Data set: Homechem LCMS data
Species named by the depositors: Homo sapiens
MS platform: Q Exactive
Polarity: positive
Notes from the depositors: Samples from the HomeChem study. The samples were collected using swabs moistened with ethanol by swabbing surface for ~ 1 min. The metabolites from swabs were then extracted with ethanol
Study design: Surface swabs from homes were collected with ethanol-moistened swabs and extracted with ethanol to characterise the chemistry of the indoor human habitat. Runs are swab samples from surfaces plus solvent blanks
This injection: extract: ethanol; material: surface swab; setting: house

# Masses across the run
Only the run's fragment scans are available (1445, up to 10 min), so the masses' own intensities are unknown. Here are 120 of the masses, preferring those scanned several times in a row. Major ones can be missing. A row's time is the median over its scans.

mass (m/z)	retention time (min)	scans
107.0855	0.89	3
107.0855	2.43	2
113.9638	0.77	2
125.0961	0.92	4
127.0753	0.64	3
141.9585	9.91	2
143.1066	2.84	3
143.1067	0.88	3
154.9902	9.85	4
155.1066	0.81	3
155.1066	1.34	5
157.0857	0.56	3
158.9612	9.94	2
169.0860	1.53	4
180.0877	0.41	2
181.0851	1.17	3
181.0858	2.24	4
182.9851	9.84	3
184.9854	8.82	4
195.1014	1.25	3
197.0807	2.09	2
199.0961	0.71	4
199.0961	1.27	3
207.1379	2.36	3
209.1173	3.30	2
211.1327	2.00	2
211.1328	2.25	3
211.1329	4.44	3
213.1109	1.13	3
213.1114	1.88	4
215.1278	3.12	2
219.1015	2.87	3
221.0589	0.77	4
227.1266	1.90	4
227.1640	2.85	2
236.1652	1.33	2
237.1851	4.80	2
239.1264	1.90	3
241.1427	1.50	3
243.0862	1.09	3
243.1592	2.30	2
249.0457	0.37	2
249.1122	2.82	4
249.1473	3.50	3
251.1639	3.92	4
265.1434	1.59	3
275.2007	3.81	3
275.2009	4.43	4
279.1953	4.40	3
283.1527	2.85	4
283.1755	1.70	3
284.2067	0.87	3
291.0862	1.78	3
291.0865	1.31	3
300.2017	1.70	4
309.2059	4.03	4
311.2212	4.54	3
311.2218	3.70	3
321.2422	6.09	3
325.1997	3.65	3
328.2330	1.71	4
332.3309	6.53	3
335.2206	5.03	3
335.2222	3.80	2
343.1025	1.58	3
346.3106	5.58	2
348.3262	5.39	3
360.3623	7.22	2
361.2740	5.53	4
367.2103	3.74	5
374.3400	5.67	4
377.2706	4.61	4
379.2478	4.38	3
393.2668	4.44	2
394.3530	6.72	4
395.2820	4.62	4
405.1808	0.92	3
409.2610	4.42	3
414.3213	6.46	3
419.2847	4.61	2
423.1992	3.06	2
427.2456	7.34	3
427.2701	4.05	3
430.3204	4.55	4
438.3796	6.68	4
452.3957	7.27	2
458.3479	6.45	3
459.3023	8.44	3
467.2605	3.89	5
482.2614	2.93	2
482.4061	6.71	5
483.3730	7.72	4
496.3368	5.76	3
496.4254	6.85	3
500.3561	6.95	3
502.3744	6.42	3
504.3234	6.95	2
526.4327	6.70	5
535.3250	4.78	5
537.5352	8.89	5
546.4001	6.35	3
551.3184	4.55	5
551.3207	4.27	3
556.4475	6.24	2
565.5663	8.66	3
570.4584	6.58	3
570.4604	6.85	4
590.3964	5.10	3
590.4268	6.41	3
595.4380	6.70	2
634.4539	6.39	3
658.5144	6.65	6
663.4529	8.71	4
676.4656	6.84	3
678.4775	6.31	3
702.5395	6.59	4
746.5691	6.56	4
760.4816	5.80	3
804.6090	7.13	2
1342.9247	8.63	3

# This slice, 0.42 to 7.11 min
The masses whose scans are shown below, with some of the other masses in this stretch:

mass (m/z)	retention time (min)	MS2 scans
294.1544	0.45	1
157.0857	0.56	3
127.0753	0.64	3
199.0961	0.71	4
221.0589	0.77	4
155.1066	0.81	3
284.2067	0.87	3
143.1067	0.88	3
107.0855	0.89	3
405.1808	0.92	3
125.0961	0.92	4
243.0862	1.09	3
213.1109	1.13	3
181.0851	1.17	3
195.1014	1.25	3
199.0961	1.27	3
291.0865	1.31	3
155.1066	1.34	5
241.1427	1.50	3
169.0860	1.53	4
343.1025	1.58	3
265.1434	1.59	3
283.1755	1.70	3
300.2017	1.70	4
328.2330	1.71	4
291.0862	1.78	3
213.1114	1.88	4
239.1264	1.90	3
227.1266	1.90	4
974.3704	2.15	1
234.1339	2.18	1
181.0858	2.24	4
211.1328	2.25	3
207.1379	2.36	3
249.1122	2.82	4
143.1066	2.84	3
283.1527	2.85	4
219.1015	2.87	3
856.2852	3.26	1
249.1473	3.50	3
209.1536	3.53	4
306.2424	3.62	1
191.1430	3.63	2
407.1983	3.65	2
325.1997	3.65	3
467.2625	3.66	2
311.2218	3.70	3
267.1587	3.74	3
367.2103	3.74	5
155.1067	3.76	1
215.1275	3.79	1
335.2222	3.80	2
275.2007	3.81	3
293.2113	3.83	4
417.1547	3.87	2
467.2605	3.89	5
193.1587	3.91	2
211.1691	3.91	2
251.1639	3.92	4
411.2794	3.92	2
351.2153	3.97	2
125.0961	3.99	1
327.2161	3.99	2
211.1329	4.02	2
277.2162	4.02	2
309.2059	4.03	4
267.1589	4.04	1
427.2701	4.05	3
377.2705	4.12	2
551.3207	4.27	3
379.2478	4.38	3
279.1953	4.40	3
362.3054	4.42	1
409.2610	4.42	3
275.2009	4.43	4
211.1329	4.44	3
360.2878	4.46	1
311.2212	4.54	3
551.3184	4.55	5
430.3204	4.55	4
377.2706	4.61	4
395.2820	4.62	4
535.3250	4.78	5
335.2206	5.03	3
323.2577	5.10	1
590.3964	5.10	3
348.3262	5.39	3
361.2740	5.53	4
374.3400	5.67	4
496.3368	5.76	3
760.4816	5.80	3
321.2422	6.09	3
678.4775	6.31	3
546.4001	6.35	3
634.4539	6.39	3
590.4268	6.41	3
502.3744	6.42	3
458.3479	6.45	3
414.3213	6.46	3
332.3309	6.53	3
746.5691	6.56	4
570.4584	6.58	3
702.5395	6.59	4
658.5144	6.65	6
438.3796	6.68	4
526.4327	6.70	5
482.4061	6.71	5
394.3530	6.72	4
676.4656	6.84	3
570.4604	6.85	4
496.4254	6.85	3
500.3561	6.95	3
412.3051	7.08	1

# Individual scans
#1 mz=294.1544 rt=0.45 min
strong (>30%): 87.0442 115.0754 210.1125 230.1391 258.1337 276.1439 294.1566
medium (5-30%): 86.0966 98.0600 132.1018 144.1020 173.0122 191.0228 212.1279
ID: Ion C12H24NO7+, likely [M+H]+ of C12H23NO7; structure open. Likely class: Carboxylic acids and derivatives.
Fragment ions: m/z 294.1566 C12H24NO7+ precursor; m/z 276.1439 C12H22NO6+; m/z 258.1337 C12H20NO5+; m/z 230.1391 C11H20NO4+; m/z 212.1279 C11H18NO3+; m/z 210.1125 C11H16NO3+; m/z 144.1020 C7H14NO2+; m/z 132.1018 C6H14NO2+; m/z 115.0754 C6H11O2+; m/z 98.0600 C5H8NO+; m/z 87.0442 C4H7O2+; m/z 86.0966 C5H12N+

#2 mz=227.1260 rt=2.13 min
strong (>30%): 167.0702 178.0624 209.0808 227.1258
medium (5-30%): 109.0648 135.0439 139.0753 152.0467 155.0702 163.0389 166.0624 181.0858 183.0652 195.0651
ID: Fragments with one fitting formula: 155.0702 C8H11O3+, 109.0648 C7H9O+.

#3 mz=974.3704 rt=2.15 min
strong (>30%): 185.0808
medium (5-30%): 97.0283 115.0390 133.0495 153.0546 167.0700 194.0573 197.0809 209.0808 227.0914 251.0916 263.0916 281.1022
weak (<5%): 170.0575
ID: Tentative composition C40H64NO26+.
Fragment ions: m/z 281.1022 C14H17O6+; m/z 263.0916 C14H15O5+; m/z 251.0916 C13H15O5+; m/z 227.0914 C11H15O5+; m/z 209.0808 C11H13O4+; m/z 197.0809 C10H13O4+; m/z 185.0808 C9H13O4+; m/z 167.0700 C9H11O3+; m/z 153.0546 C8H9O3+; m/z 133.0495 C5H9O4+; m/z 115.0390 C5H7O3+; m/z 97.0283 C5H5O2+

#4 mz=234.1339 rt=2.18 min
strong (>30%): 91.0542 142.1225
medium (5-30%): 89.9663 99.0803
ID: Tentative composition C10H20NO5+. This scan alone may not settle the call.
Chance of each structure for C10H16O5 [M+NH4]+: 3-[5-(1,3-dioxolan-2-yl)oxolan-2-yl]propanoic acid, O=C(O)CCC1CCC(C2OCCO2)O1, p=0.12; CC(=O)OC1OC2CCOC2C(O)C1C, p=0.03; other, p=0.85
Fragment ions: m/z 142.1225 C8H16NO+; m/z 99.0803 C6H11O+; m/z 91.0542 C7H7+

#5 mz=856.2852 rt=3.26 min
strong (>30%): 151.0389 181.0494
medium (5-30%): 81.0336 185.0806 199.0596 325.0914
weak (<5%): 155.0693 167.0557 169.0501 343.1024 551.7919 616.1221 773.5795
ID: Ion C38H50NO21+, likely [M+NH4]+ of C38H46O21; structure open. Likely class: Tannins.
Chance of each structure for C38H46O21 [M+NH4]+: COc1cc(C(=O)OCC2OC(Oc3cc(OC)c(OC)c(OC)c3)C(O)C(O)C2O)ccc1OC1OC(COC(=O)c2cc(OC)c(O)c(OC)c2)C(O)C(O)C1O (in silico), p=0.11; other, p=0.89
Fragment ions: m/z 343.1024 C15H19O9+; m/z 325.0914 C15H17O8+; m/z 199.0596 C9H11O5+; m/z 185.0806 C9H13O4+; m/z 181.0494 C9H9O4+; m/z 155.0693 C8H11O3+; m/z 151.0389 C8H7O3+; m/z 81.0336 C5H5O+

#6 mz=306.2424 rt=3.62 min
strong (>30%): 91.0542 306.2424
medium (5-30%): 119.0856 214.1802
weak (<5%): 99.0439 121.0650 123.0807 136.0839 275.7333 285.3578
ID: Ion formula C19H32NO2+; adduct and structure open.
Fragment ions: m/z 306.2424 C19H32NO2+ precursor; m/z 214.1802 C12H24NO2+; m/z 123.0807 C8H11O+; m/z 121.0650 C8H9O+; m/z 119.0856 C9H11+; m/z 99.0439 C5H7O2+; m/z 91.0542 C7H7+

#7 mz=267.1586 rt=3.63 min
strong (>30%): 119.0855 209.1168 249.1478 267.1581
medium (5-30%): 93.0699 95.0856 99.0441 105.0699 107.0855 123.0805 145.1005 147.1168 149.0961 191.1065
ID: Ion formula C15H23O4+; adduct and structure open.
Fragment ions: m/z 267.1581 C15H23O4+ precursor; m/z 249.1478 C15H21O3+; m/z 209.1168 C12H17O3+; m/z 191.1065 C12H15O2+; m/z 149.0961 C10H13O+; m/z 147.1168 C11H15+; m/z 145.1005 C11H13+; m/z 123.0805 C8H11O+; m/z 119.0855 C9H11+; m/z 107.0855 C8H11+; m/z 105.0699 C8H9+; m/z 99.0441 C5H7O2+; m/z 95.0856 C7H11+; m/z 93.0699 C7H9+

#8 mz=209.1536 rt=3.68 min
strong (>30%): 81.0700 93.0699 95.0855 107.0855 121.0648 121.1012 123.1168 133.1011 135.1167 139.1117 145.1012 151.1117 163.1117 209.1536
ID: Ion formula C13H21O2+; adduct and structure open.
Fragment ions: m/z 209.1536 C13H21O2+ precursor; m/z 163.1117 C11H15O+; m/z 151.1117 C10H15O+; m/z 145.1012 C11H13+; m/z 139.1117 C9H15O+; m/z 135.1167 C10H15+; m/z 133.1011 C10H13+; m/z 123.1168 C9H15+; m/z 121.1012 C9H13+; m/z 121.0648 C8H9O+; m/z 107.0855 C8H11+; m/z 95.0855 C7H11+; m/z 93.0699 C7H9+; m/z 81.0700 C6H9+

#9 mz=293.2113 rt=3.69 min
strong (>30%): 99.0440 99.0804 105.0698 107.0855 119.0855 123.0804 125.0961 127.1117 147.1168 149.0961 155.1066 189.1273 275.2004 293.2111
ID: Ion formula C18H29O3+; adduct and structure open.
Fragment ions: m/z 293.2111 C18H29O3+ precursor; m/z 275.2004 C18H27O2+; m/z 189.1273 C13H17O+; m/z 155.1066 C9H15O2+; m/z 149.0961 C10H13O+; m/z 147.1168 C11H15+; m/z 127.1117 C8H15O+; m/z 125.0961 C8H13O+; m/z 123.0804 C8H11O+; m/z 119.0855 C9H11+; m/z 107.0855 C8H11+; m/z 105.0698 C8H9+; m/z 99.0804 C6H11O+; m/z 99.0440 C5H7O2+

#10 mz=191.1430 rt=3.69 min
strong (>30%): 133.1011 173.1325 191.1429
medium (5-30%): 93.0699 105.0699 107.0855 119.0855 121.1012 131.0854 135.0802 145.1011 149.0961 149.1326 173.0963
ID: Ion formula C13H19O+; adduct and structure open.
Fragment ions: m/z 191.1429 C13H19O+ precursor; m/z 173.1325 C13H17+; m/z 149.1326 C11H17+; m/z 149.0961 C10H13O+; m/z 145.1011 C11H13+; m/z 135.0802 C9H11O+; m/z 133.1011 C10H13+; m/z 131.0854 C10H11+; m/z 121.1012 C9H13+; m/z 119.0855 C9H11+; m/z 107.0855 C8H11+; m/z 105.0699 C8H9+; m/z 93.0699 C7H9+

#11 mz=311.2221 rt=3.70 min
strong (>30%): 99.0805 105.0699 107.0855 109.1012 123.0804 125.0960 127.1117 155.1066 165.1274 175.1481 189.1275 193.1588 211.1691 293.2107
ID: Ion formula C18H31O4+; adduct and structure open.
Fragment ions: m/z 293.2107 C18H29O3+; m/z 211.1691 C13H23O2+; m/z 193.1588 C13H21O+; m/z 175.1481 C13H19+; m/z 165.1274 C11H17O+; m/z 155.1066 C9H15O2+; m/z 127.1117 C8H15O+; m/z 125.0960 C8H13O+; m/z 123.0804 C8H11O+; m/z 109.1012 C8H13+; m/z 107.0855 C8H11+; m/z 105.0699 C8H9+; m/z 99.0805 C6H11O+

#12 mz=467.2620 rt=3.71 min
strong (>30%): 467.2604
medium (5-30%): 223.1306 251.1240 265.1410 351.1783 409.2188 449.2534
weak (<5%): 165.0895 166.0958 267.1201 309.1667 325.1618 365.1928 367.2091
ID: Ion C23H40NaO8+, likely [M+Na]+ of C23H40O8; structure open.
Fragment ions: m/z 467.2604 C23H40NaO8+ precursor; m/z 409.2188 C20H34NaO7+; m/z 367.2091 C18H32NaO6+; m/z 365.1928 C18H30NaO6+; m/z 351.1783 C17H28NaO6+; m/z 325.1618 C15H26NaO6+; m/z 309.1667 C15H26NaO5+; m/z 267.1201 C12H20NaO5+; m/z 265.1410 C13H22NaO4+; m/z 223.1306 C11H20NaO3+; m/z 165.0895 C8H14NaO2+

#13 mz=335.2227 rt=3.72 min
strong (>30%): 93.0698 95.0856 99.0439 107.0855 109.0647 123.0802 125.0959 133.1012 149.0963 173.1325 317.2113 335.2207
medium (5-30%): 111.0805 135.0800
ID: Ion formula C20H31O4+; adduct and structure open.
Fragment ions: m/z 335.2207 C20H31O4+ precursor; m/z 317.2113 C20H29O3+; m/z 173.1325 C13H17+; m/z 149.0963 C10H13O+; m/z 135.0800 C9H11O+; m/z 133.1012 C10H13+; m/z 125.0959 C8H13O+; m/z 123.0802 C8H11O+; m/z 111.0805 C7H11O+; m/z 109.0647 C7H9O+; m/z 107.0855 C8H11+; m/z 99.0439 C5H7O2+; m/z 95.0856 C7H11+; m/z 93.0698 C7H9+

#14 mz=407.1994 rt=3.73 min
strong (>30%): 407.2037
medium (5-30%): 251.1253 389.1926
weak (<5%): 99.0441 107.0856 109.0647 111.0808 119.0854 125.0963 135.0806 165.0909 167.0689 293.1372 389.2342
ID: Fragments with one fitting formula: 135.0806 C9H11O+, 125.0963 C8H13O+, 119.0854 C9H11+, 111.0808 C7H11O+, 109.0647 C7H9O+, 107.0856 C8H11+, 99.0441 C5H7O2+.

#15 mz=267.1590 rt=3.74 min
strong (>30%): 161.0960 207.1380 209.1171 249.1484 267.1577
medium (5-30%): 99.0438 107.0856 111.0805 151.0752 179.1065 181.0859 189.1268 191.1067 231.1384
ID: Ion formula C15H23O4+; adduct and structure open.
Fragment ions: m/z 267.1577 C15H23O4+ precursor; m/z 249.1484 C15H21O3+; m/z 231.1384 C15H19O2+; m/z 209.1171 C12H17O3+; m/z 207.1380 C13H19O2+; m/z 191.1067 C12H15O2+; m/z 189.1268 C13H17O+; m/z 181.0859 C10H13O3+; m/z 179.1065 C11H15O2+; m/z 161.0960 C11H13O+; m/z 151.0752 C9H11O2+; m/z 111.0805 C7H11O+; m/z 107.0856 C8H11+; m/z 99.0438 C5H7O2+

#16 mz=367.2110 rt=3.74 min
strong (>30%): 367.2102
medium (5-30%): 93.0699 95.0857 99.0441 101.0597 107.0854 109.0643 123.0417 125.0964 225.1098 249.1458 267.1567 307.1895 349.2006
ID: Ion formula C20H31O6+; adduct and structure open. This scan alone may not settle the call.
Fragment ions: m/z 367.2102 C20H31O6+ precursor; m/z 349.2006 C20H29O5+; m/z 307.1895 C18H27O4+; m/z 125.0964 C8H13O+; m/z 109.0643 C7H9O+; m/z 107.0854 C8H11+; m/z 101.0597 C5H9O2+; m/z 99.0441 C5H7O2+; m/z 95.0857 C7H11+; m/z 93.0699 C7H9+

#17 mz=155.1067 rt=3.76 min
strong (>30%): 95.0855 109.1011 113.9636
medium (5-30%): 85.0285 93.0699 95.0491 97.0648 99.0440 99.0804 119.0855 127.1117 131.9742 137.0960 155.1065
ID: Ion C9H15O2+, likely [M+H]+ of C9H14O2; structure open.
Chance of each structure for C9H14O2 [M+H]+: 5-pent-1-enyloxolan-2-one, CCCC=CC1CCC(=O)O1, p=0.14; 5-(3-methylbut-1-enyl)oxolan-2-one, CC(C)C=CC1CCC(=O)O1, p=0.04; other, p=0.82
Fragment ions: m/z 155.1065 C9H15O2+ precursor; m/z 137.0960 C9H13O+; m/z 127.1117 C8H15O+; m/z 119.0855 C9H11+; m/z 109.1011 C8H13+; m/z 99.0804 C6H11O+; m/z 99.0440 C5H7O2+; m/z 97.0648 C6H9O+; m/z 95.0855 C7H11+; m/z 95.0491 C6H7O+; m/z 93.0699 C7H9+; m/z 85.0285 C4H5O2+

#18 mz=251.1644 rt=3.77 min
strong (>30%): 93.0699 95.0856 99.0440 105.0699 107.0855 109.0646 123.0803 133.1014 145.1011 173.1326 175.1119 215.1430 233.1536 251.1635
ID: Ion C15H23O3+, likely [M+H]+ of C15H22O3; structure open.
Fragment ions: m/z 251.1635 C15H23O3+ precursor; m/z 233.1536 C15H21O2+; m/z 215.1430 C15H19O+; m/z 175.1119 C12H15O+; m/z 173.1326 C13H17+; m/z 145.1011 C11H13+; m/z 133.1014 C10H13+; m/z 123.0803 C8H11O+; m/z 109.0646 C7H9O+; m/z 107.0855 C8H11+; m/z 105.0699 C8H9+; m/z 99.0440 C5H7O2+; m/z 95.0856 C7H11+; m/z 93.0699 C7H9+

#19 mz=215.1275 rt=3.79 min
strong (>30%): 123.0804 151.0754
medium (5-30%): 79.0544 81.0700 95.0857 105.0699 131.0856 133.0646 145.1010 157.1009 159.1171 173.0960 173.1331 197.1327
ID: Ion formula C11H19O4+; adduct and structure open. May be an in-source fragment.
Fragment ions: m/z 151.0754 C9H11O2+; m/z 133.0646 C9H9O+; m/z 131.0856 C10H11+; m/z 123.0804 C8H11O+; m/z 105.0699 C8H9+; m/z 95.0857 C7H11+; m/z 81.0700 C6H9+; m/z 79.0544 C6H7+

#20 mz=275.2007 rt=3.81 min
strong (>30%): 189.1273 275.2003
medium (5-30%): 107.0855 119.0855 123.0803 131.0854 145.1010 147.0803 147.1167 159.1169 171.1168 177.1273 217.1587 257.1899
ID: Ion formula C18H27O2+; adduct and structure open.
Fragment ions: m/z 275.2003 C18H27O2+ precursor; m/z 257.1899 C18H25O+; m/z 217.1587 C15H21O+; m/z 189.1273 C13H17O+; m/z 177.1273 C12H17O+; m/z 171.1168 C13H15+; m/z 159.1169 C12H15+; m/z 147.1167 C11H15+; m/z 147.0803 C10H11O+; m/z 145.1010 C11H13+; m/z 131.0854 C10H11+; m/z 123.0803 C8H11O+; m/z 119.0855 C9H11+; m/z 107.0855 C8H11+

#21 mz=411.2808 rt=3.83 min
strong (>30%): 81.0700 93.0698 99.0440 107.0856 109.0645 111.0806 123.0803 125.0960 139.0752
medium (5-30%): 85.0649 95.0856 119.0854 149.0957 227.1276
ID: Fragments with one fitting formula: 125.0960 C8H13O+, 123.0803 C8H11O+, 119.0854 C9H11+, 111.0806 C7H11O+, 109.0645 C7H9O+, 107.0856 C8H11+, 99.0440 C5H7O2+, 95.0856 C7H11+, 93.0698 C7H9+, 85.0649 C5H9O+, 81.0700 C6H9+.

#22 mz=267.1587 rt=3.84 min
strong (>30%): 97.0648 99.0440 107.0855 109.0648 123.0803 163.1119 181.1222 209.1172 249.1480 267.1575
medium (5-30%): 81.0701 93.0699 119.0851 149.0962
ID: Ion formula C15H23O4+; adduct and structure open.
Fragment ions: m/z 267.1575 C15H23O4+ precursor; m/z 249.1480 C15H21O3+; m/z 209.1172 C12H17O3+; m/z 181.1222 C11H17O2+; m/z 163.1119 C11H15O+; m/z 149.0962 C10H13O+; m/z 123.0803 C8H11O+; m/z 119.0851 C9H11+; m/z 109.0648 C7H9O+; m/z 107.0855 C8H11+; m/z 99.0440 C5H7O2+; m/z 97.0648 C6H9O+; m/z 93.0699 C7H9+; m/z 81.0701 C6H9+

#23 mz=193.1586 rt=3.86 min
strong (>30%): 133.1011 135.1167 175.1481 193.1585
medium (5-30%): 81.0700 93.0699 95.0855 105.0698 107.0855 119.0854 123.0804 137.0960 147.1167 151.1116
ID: Ion formula C13H21O+; adduct and structure open.
Fragment ions: m/z 193.1585 C13H21O+ precursor; m/z 175.1481 C13H19+; m/z 151.1116 C10H15O+; m/z 147.1167 C11H15+; m/z 137.0960 C9H13O+; m/z 135.1167 C10H15+; m/z 133.1011 C10H13+; m/z 123.0804 C8H11O+; m/z 119.0854 C9H11+; m/z 107.0855 C8H11+; m/z 105.0698 C8H9+; m/z 95.0855 C7H11+; m/z 93.0699 C7H9+; m/z 81.0700 C6H9+

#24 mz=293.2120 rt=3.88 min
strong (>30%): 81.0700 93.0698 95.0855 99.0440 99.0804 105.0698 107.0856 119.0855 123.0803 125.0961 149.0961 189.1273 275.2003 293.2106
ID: Ion formula C18H29O3+; adduct and structure open. Likely class: Fatty Acyls.
Fragment ions: m/z 293.2106 C18H29O3+ precursor; m/z 275.2003 C18H27O2+; m/z 189.1273 C13H17O+; m/z 149.0961 C10H13O+; m/z 125.0961 C8H13O+; m/z 123.0803 C8H11O+; m/z 119.0855 C9H11+; m/z 107.0856 C8H11+; m/z 105.0698 C8H9+; m/z 99.0804 C6H11O+; m/z 99.0440 C5H7O2+; m/z 95.0855 C7H11+; m/z 93.0698 C7H9+; m/z 81.0700 C6H9+

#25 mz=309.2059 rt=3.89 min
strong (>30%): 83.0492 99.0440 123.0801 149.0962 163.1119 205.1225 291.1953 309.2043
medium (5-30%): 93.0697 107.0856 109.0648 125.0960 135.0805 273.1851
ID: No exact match. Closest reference: FA 18:3;O2 ([M+H-H2O]+ 293.2111), shifted by +15.9949 (+O). Ion formula C18H29O4+. Treat the relationship as a lead only.
Fragment ions: m/z 309.2043 C18H29O4+ precursor; m/z 291.1953 C18H27O3+; m/z 205.1225 C13H17O2+; m/z 163.1119 C11H15O+; m/z 149.0962 C10H13O+; m/z 135.0805 C9H11O+; m/z 125.0960 C8H13O+; m/z 123.0801 C8H11O+; m/z 109.0648 C7H9O+; m/z 107.0856 C8H11+; m/z 99.0440 C5H7O2+; m/z 93.0697 C7H9+; m/z 83.0492 C5H7O+

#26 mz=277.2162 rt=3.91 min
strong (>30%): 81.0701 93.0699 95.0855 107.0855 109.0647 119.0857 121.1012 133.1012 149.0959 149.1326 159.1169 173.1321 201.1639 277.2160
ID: Ion formula C18H29O2+; adduct and structure open.
Fragment ions: m/z 277.2160 C18H29O2+ precursor; m/z 201.1639 C15H21+; m/z 173.1321 C13H17+; m/z 159.1169 C12H15+; m/z 149.1326 C11H17+; m/z 149.0959 C10H13O+; m/z 133.1012 C10H13+; m/z 121.1012 C9H13+; m/z 119.0857 C9H11+; m/z 109.0647 C7H9O+; m/z 107.0855 C8H11+; m/z 95.0855 C7H11+; m/z 93.0699 C7H9+; m/z 81.0701 C6H9+

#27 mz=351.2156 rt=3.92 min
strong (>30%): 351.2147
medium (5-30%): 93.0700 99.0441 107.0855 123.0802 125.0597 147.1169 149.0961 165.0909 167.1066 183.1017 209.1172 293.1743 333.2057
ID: Ion formula C20H31O5+; adduct and structure open.
Fragment ions: m/z 351.2147 C20H31O5+ precursor; m/z 333.2057 C20H29O4+; m/z 293.1743 C17H25O4+; m/z 209.1172 C12H17O3+; m/z 183.1017 C10H15O3+; m/z 167.1066 C10H15O2+; m/z 165.0909 C10H13O2+; m/z 149.0961 C10H13O+; m/z 147.1169 C11H15+; m/z 125.0597 C7H9O2+; m/z 123.0802 C8H11O+; m/z 107.0855 C8H11+; m/z 99.0441 C5H7O2+; m/z 93.0700 C7H9+

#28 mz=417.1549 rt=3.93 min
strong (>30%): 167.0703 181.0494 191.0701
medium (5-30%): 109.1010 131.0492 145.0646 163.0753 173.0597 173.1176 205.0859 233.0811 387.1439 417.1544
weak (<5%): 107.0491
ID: Ion formula C22H25O8+; adduct and structure open.
Fragment ions: m/z 417.1544 C22H25O8+ precursor; m/z 387.1439 C21H23O7+; m/z 233.0811 C13H13O4+; m/z 205.0859 C12H13O3+; m/z 191.0701 C11H11O3+; m/z 181.0494 C9H9O4+; m/z 173.1176 C9H17O3+; m/z 173.0597 C11H9O2+; m/z 167.0703 C9H11O3+; m/z 163.0753 C10H11O2+; m/z 145.0646 C10H9O+; m/z 131.0492 C9H7O+; m/z 109.1010 C8H13+; m/z 107.0491 C7H7O+

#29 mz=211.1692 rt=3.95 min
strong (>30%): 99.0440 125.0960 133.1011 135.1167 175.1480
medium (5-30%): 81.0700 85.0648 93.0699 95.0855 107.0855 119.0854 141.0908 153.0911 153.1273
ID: Ion C13H23O2+, likely [M+H]+ of C13H22O2; structure open.
Fragment ions: m/z 175.1480 C13H19+; m/z 153.1273 C10H17O+; m/z 153.0911 C9H13O2+; m/z 141.0908 C8H13O2+; m/z 135.1167 C10H15+; m/z 133.1011 C10H13+; m/z 125.0960 C8H13O+; m/z 107.0855 C8H11+; m/z 99.0440 C5H7O2+; m/z 95.0855 C7H11+; m/z 93.0699 C7H9+; m/z 85.0648 C5H9O+; m/z 81.0700 C6H9+

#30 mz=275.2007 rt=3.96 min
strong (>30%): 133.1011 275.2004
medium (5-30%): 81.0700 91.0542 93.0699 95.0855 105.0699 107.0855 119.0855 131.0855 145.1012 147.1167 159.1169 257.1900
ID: Ion formula C18H27O2+; adduct and structure open. Likely class: Fatty Acyls.
Fragment ions: m/z 275.2004 C18H27O2+ precursor; m/z 257.1900 C18H25O+; m/z 159.1169 C12H15+; m/z 147.1167 C11H15+; m/z 145.1012 C11H13+; m/z 133.1011 C10H13+; m/z 131.0855 C10H11+; m/z 119.0855 C9H11+; m/z 107.0855 C8H11+; m/z 105.0699 C8H9+; m/z 95.0855 C7H11+; m/z 93.0699 C7H9+; m/z 91.0542 C7H7+; m/z 81.0700 C6H9+

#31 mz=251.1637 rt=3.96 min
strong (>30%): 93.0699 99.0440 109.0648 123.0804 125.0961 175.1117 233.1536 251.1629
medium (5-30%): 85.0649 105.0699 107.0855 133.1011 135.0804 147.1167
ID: Level 3: related to the [M+H-2H2O]+ ion of Dihydroartemisinin, CC1CCC2C(C)C(O)OC3OC4(C)CCC1C32OO4, with +H2 (+2.0157 Da). That gives C15H23O3+. Reads as two more hydrogens (a reduced form). Treat the relationship as a lead only.
Fragment ions: m/z 251.1629 C15H23O3+ precursor; m/z 233.1536 C15H21O2+; m/z 175.1117 C12H15O+; m/z 147.1167 C11H15+; m/z 135.0804 C9H11O+; m/z 133.1011 C10H13+; m/z 125.0961 C8H13O+; m/z 123.0804 C8H11O+; m/z 109.0648 C7H9O+; m/z 107.0855 C8H11+; m/z 105.0699 C8H9+; m/z 93.0699 C7H9+; m/z 85.0649 C5H9O+

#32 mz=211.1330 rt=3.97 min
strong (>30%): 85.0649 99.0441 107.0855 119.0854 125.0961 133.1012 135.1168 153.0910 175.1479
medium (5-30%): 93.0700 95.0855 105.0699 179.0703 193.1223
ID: Ion formula C12H19O3+; adduct and structure open.
Fragment ions: m/z 193.1223 C12H17O2+; m/z 153.0910 C9H13O2+; m/z 135.1168 C10H15+; m/z 133.1012 C10H13+; m/z 125.0961 C8H13O+; m/z 119.0854 C9H11+; m/z 107.0855 C8H11+; m/z 105.0699 C8H9+; m/z 99.0441 C5H7O2+; m/z 95.0855 C7H11+; m/z 93.0700 C7H9+; m/z 85.0649 C5H9O+

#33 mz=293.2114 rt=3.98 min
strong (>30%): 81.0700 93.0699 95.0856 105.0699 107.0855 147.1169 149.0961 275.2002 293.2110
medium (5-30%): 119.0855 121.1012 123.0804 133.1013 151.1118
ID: Ion formula C18H29O3+; adduct and structure open. Likely class: Fatty Acyls.
Fragment ions: m/z 293.2110 C18H29O3+ precursor; m/z 275.2002 C18H27O2+; m/z 151.1118 C10H15O+; m/z 149.0961 C10H13O+; m/z 147.1169 C11H15+; m/z 133.1013 C10H13+; m/z 123.0804 C8H11O+; m/z 121.1012 C9H13+; m/z 119.0855 C9H11+; m/z 107.0855 C8H11+; m/z 105.0699 C8H9+; m/z 95.0856 C7H11+; m/z 93.0699 C7H9+; m/z 81.0700 C6H9+

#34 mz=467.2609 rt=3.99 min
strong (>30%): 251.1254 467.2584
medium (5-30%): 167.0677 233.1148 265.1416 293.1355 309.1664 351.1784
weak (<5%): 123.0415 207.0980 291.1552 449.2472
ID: Formula only (level 4): C21H34N6O6, [M+H]+.
Fragment ions: m/z 467.2584 C21H35N6O6+ precursor; m/z 351.1784 C15H23N6O4+; m/z 309.1664 C13H21N6O3+; m/z 293.1355 C12H17N6O3+; m/z 265.1416 C11H17N6O2+; m/z 251.1254 C10H15N6O2+; m/z 233.1148 C10H13N6O+

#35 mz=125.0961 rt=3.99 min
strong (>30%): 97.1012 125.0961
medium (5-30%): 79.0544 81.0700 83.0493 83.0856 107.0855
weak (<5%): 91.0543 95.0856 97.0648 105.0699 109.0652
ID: Ion formula C8H13O+; adduct and structure open.
Fragment ions: m/z 125.0961 C8H13O+ precursor; m/z 109.0652 C7H9O+; m/z 107.0855 C8H11+; m/z 97.1012 C7H13+; m/z 97.0648 C6H9O+; m/z 95.0856 C7H11+; m/z 91.0543 C7H7+; m/z 83.0856 C6H11+; m/z 83.0493 C5H7O+; m/z 81.0700 C6H9+; m/z 79.0544 C6H7+

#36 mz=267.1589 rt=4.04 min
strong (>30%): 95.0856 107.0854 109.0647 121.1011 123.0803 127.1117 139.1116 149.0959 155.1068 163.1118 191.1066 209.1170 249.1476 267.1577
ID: Ion formula C15H23O4+; adduct and structure open.
Fragment ions: m/z 267.1577 C15H23O4+ precursor; m/z 249.1476 C15H21O3+; m/z 209.1170 C12H17O3+; m/z 191.1066 C12H15O2+; m/z 163.1118 C11H15O+; m/z 155.1068 C9H15O2+; m/z 149.0959 C10H13O+; m/z 139.1116 C9H15O+; m/z 127.1117 C8H15O+; m/z 123.0803 C8H11O+; m/z 121.1011 C9H13+; m/z 109.0647 C7H9O+; m/z 107.0854 C8H11+; m/z 95.0856 C7H11+

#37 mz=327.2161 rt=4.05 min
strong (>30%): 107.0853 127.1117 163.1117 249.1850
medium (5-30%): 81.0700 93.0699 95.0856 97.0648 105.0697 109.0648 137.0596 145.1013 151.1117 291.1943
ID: Ion formula C18H31O5+; adduct and structure open.
Fragment ions: m/z 291.1943 C18H27O3+; m/z 249.1850 C16H25O2+; m/z 163.1117 C11H15O+; m/z 151.1117 C10H15O+; m/z 145.1013 C11H13+; m/z 137.0596 C8H9O2+; m/z 127.1117 C8H15O+; m/z 109.0648 C7H9O+; m/z 107.0853 C8H11+; m/z 105.0697 C8H9+; m/z 97.0648 C6H9O+; m/z 95.0856 C7H11+; m/z 93.0699 C7H9+; m/z 81.0700 C6H9+

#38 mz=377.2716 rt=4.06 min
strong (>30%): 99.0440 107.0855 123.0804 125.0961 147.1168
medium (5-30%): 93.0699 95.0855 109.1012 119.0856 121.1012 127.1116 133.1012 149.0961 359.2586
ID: Best formula C20H40O4S as [M+H]+; not identified further.
Fragment ions: m/z 149.0961 C10H13O+; m/z 147.1168 C11H15+; m/z 133.1012 C10H13+; m/z 127.1116 C8H15O+; m/z 125.0961 C8H13O+; m/z 123.0804 C8H11O+; m/z 121.1012 C9H13+; m/z 119.0856 C9H11+; m/z 109.1012 C8H13+; m/z 107.0855 C8H11+; m/z 99.0440 C5H7O2+; m/z 95.0855 C7H11+; m/z 93.0699 C7H9+

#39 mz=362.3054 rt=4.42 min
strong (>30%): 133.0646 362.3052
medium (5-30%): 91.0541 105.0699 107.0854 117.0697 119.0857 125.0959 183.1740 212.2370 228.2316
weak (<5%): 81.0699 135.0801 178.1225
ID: Tentative composition C23H40NO2+.
Fragment ions: m/z 362.3052 C23H40NO2+ precursor; m/z 228.2316 C14H30NO+; m/z 212.2370 C14H30N+; m/z 183.1740 C12H23O+; m/z 178.1225 C11H16NO+; m/z 135.0801 C9H11O+; m/z 133.0646 C9H9O+; m/z 125.0959 C8H13O+; m/z 119.0857 C9H11+; m/z 117.0697 C9H9+; m/z 107.0854 C8H11+; m/z 105.0699 C8H9+; m/z 91.0541 C7H7+; m/z 81.0699 C6H9+

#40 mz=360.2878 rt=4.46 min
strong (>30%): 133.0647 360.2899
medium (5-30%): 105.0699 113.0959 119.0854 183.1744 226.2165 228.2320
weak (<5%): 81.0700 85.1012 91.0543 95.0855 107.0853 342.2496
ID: Ion formula C23H38NO2+; adduct and structure open. Likely class: Organooxygen compounds.
Fragment ions: m/z 360.2899 C23H38NO2+ precursor; m/z 228.2320 C14H30NO+; m/z 226.2165 C14H28NO+; m/z 183.1744 C12H23O+; m/z 133.0647 C9H9O+; m/z 119.0854 C9H11+; m/z 113.0959 C7H13O+; m/z 105.0699 C8H9+; m/z 95.0855 C7H11+; m/z 91.0543 C7H7+; m/z 81.0700 C6H9+

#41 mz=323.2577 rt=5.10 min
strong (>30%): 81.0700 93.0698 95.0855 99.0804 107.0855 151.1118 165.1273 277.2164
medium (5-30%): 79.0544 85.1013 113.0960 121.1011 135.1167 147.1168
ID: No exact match. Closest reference: FA 18:2 ethyl ester ([M+H]+ 309.2788), shifted by +13.9793 (+O -H2). Formula C20H34O3, [M+H]+. Treat the relationship as a lead only.
Fragment ions: m/z 277.2164 C18H29O2+; m/z 165.1273 C11H17O+; m/z 151.1118 C10H15O+; m/z 147.1168 C11H15+; m/z 135.1167 C10H15+; m/z 121.1011 C9H13+; m/z 107.0855 C8H11+; m/z 99.0804 C6H11O+; m/z 95.0855 C7H11+; m/z 93.0698 C7H9+; m/z 85.1013 C6H13+; m/z 81.0700 C6H9+; m/z 79.0544 C6H7+

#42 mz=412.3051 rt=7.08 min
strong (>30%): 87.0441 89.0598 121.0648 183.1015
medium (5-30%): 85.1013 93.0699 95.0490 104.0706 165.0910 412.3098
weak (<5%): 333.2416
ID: Tentative composition C23H42NO5+. Likely class: Phenol ethers.
Fragment ions: m/z 412.3098 C23H42NO5+ precursor; m/z 333.2416 C21H33O3+; m/z 183.1015 C10H15O3+; m/z 165.0910 C10H13O2+; m/z 121.0648 C8H9O+; m/z 95.0490 C6H7O+; m/z 93.0699 C7H9+; m/z 87.0441 C4H7O2+; m/z 85.1013 C6H13+

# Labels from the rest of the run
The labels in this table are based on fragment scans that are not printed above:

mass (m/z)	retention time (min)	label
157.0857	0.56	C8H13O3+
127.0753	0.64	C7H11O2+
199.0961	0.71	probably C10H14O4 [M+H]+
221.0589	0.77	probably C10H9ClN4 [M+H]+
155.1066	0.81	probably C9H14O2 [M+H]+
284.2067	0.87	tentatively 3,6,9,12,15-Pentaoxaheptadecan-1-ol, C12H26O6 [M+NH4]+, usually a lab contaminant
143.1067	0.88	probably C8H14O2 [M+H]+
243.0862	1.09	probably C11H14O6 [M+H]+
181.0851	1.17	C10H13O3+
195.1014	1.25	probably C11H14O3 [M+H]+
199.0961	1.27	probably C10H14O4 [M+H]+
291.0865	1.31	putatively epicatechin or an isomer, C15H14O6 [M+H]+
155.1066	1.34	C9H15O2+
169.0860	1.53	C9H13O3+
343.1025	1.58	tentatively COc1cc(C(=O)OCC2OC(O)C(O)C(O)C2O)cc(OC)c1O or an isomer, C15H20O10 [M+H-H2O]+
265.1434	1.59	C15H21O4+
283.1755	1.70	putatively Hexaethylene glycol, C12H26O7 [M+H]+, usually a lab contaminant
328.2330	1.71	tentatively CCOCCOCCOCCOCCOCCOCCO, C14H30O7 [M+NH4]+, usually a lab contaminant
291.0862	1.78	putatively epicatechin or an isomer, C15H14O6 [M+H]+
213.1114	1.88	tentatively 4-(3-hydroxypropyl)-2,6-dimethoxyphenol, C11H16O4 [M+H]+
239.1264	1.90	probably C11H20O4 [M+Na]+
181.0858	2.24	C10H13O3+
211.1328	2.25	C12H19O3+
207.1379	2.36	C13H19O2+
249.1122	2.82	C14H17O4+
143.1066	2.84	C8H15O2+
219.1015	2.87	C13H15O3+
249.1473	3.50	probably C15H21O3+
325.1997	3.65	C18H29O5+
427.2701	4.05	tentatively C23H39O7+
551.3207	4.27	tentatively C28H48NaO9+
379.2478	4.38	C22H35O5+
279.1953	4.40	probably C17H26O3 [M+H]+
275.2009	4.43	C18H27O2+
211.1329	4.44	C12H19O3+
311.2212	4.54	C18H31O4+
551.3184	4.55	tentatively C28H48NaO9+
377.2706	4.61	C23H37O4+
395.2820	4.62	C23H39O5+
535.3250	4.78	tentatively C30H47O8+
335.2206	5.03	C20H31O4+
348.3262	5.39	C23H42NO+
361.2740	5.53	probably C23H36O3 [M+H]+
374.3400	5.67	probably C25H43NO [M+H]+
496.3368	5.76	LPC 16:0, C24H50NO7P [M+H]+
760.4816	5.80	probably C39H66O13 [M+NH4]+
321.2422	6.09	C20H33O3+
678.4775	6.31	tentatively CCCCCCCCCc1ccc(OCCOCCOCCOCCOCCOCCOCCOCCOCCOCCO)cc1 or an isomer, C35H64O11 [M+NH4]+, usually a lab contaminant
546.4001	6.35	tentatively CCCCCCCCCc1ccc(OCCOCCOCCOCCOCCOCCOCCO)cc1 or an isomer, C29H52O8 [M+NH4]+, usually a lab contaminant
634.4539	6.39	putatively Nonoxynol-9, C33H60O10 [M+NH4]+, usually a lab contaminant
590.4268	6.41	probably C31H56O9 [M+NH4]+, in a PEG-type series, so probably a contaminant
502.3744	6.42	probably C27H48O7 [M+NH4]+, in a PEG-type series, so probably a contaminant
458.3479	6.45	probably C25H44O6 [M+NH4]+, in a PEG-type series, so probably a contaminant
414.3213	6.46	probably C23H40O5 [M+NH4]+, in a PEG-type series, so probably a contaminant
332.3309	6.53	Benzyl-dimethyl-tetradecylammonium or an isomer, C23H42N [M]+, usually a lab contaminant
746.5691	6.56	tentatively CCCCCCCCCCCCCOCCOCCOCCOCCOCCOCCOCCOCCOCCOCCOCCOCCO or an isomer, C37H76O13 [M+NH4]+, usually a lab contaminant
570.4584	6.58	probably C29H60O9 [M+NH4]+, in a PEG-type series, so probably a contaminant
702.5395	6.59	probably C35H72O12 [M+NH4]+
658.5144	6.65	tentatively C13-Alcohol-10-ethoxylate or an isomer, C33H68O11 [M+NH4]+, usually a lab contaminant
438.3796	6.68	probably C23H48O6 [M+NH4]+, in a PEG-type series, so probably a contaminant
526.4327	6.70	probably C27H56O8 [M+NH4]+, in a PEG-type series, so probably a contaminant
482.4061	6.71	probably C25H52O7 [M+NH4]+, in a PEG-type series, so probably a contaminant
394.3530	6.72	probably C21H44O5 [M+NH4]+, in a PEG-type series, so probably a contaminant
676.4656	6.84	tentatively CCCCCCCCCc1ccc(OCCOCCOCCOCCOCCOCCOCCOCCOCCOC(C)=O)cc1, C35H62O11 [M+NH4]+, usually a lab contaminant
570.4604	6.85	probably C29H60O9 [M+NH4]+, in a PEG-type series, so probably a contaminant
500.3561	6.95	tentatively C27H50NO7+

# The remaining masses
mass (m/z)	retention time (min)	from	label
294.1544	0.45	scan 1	probably C12H23NO7 [M+H]+
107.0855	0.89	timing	probably [M+H-2H2O]+ of the molecule that gives 143.1067 (C8H14O2)
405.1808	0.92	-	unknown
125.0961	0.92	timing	probably [M+H-H2O]+ of the molecule that gives 143.1067 (C8H14O2)
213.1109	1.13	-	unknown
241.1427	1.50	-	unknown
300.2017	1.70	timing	probably [M+NH4]+ of the molecule that gives 283.1755 (putatively Hexaethylene glycol), usually a lab contaminant
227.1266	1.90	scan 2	unknown
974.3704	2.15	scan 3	tentatively C40H64NO26+
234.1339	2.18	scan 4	tentatively C10H20NO5+
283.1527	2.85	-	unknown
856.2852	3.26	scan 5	probably C38H46O21 [M+NH4]+
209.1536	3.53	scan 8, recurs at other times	C13H21O2+ (perhaps background, or a peak's tail)
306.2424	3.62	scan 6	C19H32NO2+
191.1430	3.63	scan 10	C13H19O+
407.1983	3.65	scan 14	unknown
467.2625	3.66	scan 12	probably C23H40O8 [M+Na]+
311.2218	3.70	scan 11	C18H31O4+
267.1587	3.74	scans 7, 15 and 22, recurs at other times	C15H23O4+ (perhaps background, or a peak's tail)
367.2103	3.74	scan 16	probably C20H31O6+
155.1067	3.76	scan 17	probably C9H14O2 [M+H]+
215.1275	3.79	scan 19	C11H19O4+
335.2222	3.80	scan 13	C20H31O4+
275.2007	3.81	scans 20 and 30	C18H27O2+
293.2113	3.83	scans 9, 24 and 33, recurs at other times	C18H29O3+ (perhaps background, or a peak's tail)
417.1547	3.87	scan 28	C22H25O8+
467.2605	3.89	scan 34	probably C21H34N6O6 [M+H]+
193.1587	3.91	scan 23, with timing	probably [M+H-H2O]+ of the molecule that gives 211.1691 (C13H22O2)
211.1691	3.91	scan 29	probably C13H22O2 [M+H]+
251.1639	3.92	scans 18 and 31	probably C15H22O3 [M+H]+
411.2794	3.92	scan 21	unknown
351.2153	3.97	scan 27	C20H31O5+
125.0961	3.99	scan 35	C8H13O+
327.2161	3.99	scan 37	C18H31O5+
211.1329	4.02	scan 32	C12H19O3+
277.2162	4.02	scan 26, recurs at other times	C18H29O2+ (perhaps background, or a peak's tail)
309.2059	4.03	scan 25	C18H29O4+
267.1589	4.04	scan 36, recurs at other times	C15H23O4+ (perhaps background, or a peak's tail)
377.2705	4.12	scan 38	probably C20H40O4S [M+H]+
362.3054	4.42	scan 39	tentatively C23H40NO2+
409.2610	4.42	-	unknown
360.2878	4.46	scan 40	C23H38NO2+
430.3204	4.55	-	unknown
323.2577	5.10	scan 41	probably C20H34O3 [M+H]+
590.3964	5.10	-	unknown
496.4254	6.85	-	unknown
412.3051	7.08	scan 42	tentatively C23H42NO5+

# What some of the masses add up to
- At 0.88 min, 3 masses probably come from one molecule, C8H14O2: 143.1067 [M+H]+, 125.0961 [M+H-H2O]+ and 107.0855 [M+H-2H2O]+.
- At 1.70 min, 2 masses probably come from one molecule, putatively Hexaethylene glycol (C12H26O7), usually a lab contaminant: 283.1755 [M+H]+ and 300.2017 [M+NH4]+.
- At 3.91 min, 2 masses probably come from one molecule, C13H22O2: 211.1691 [M+H]+ and 193.1587 [M+H-H2O]+.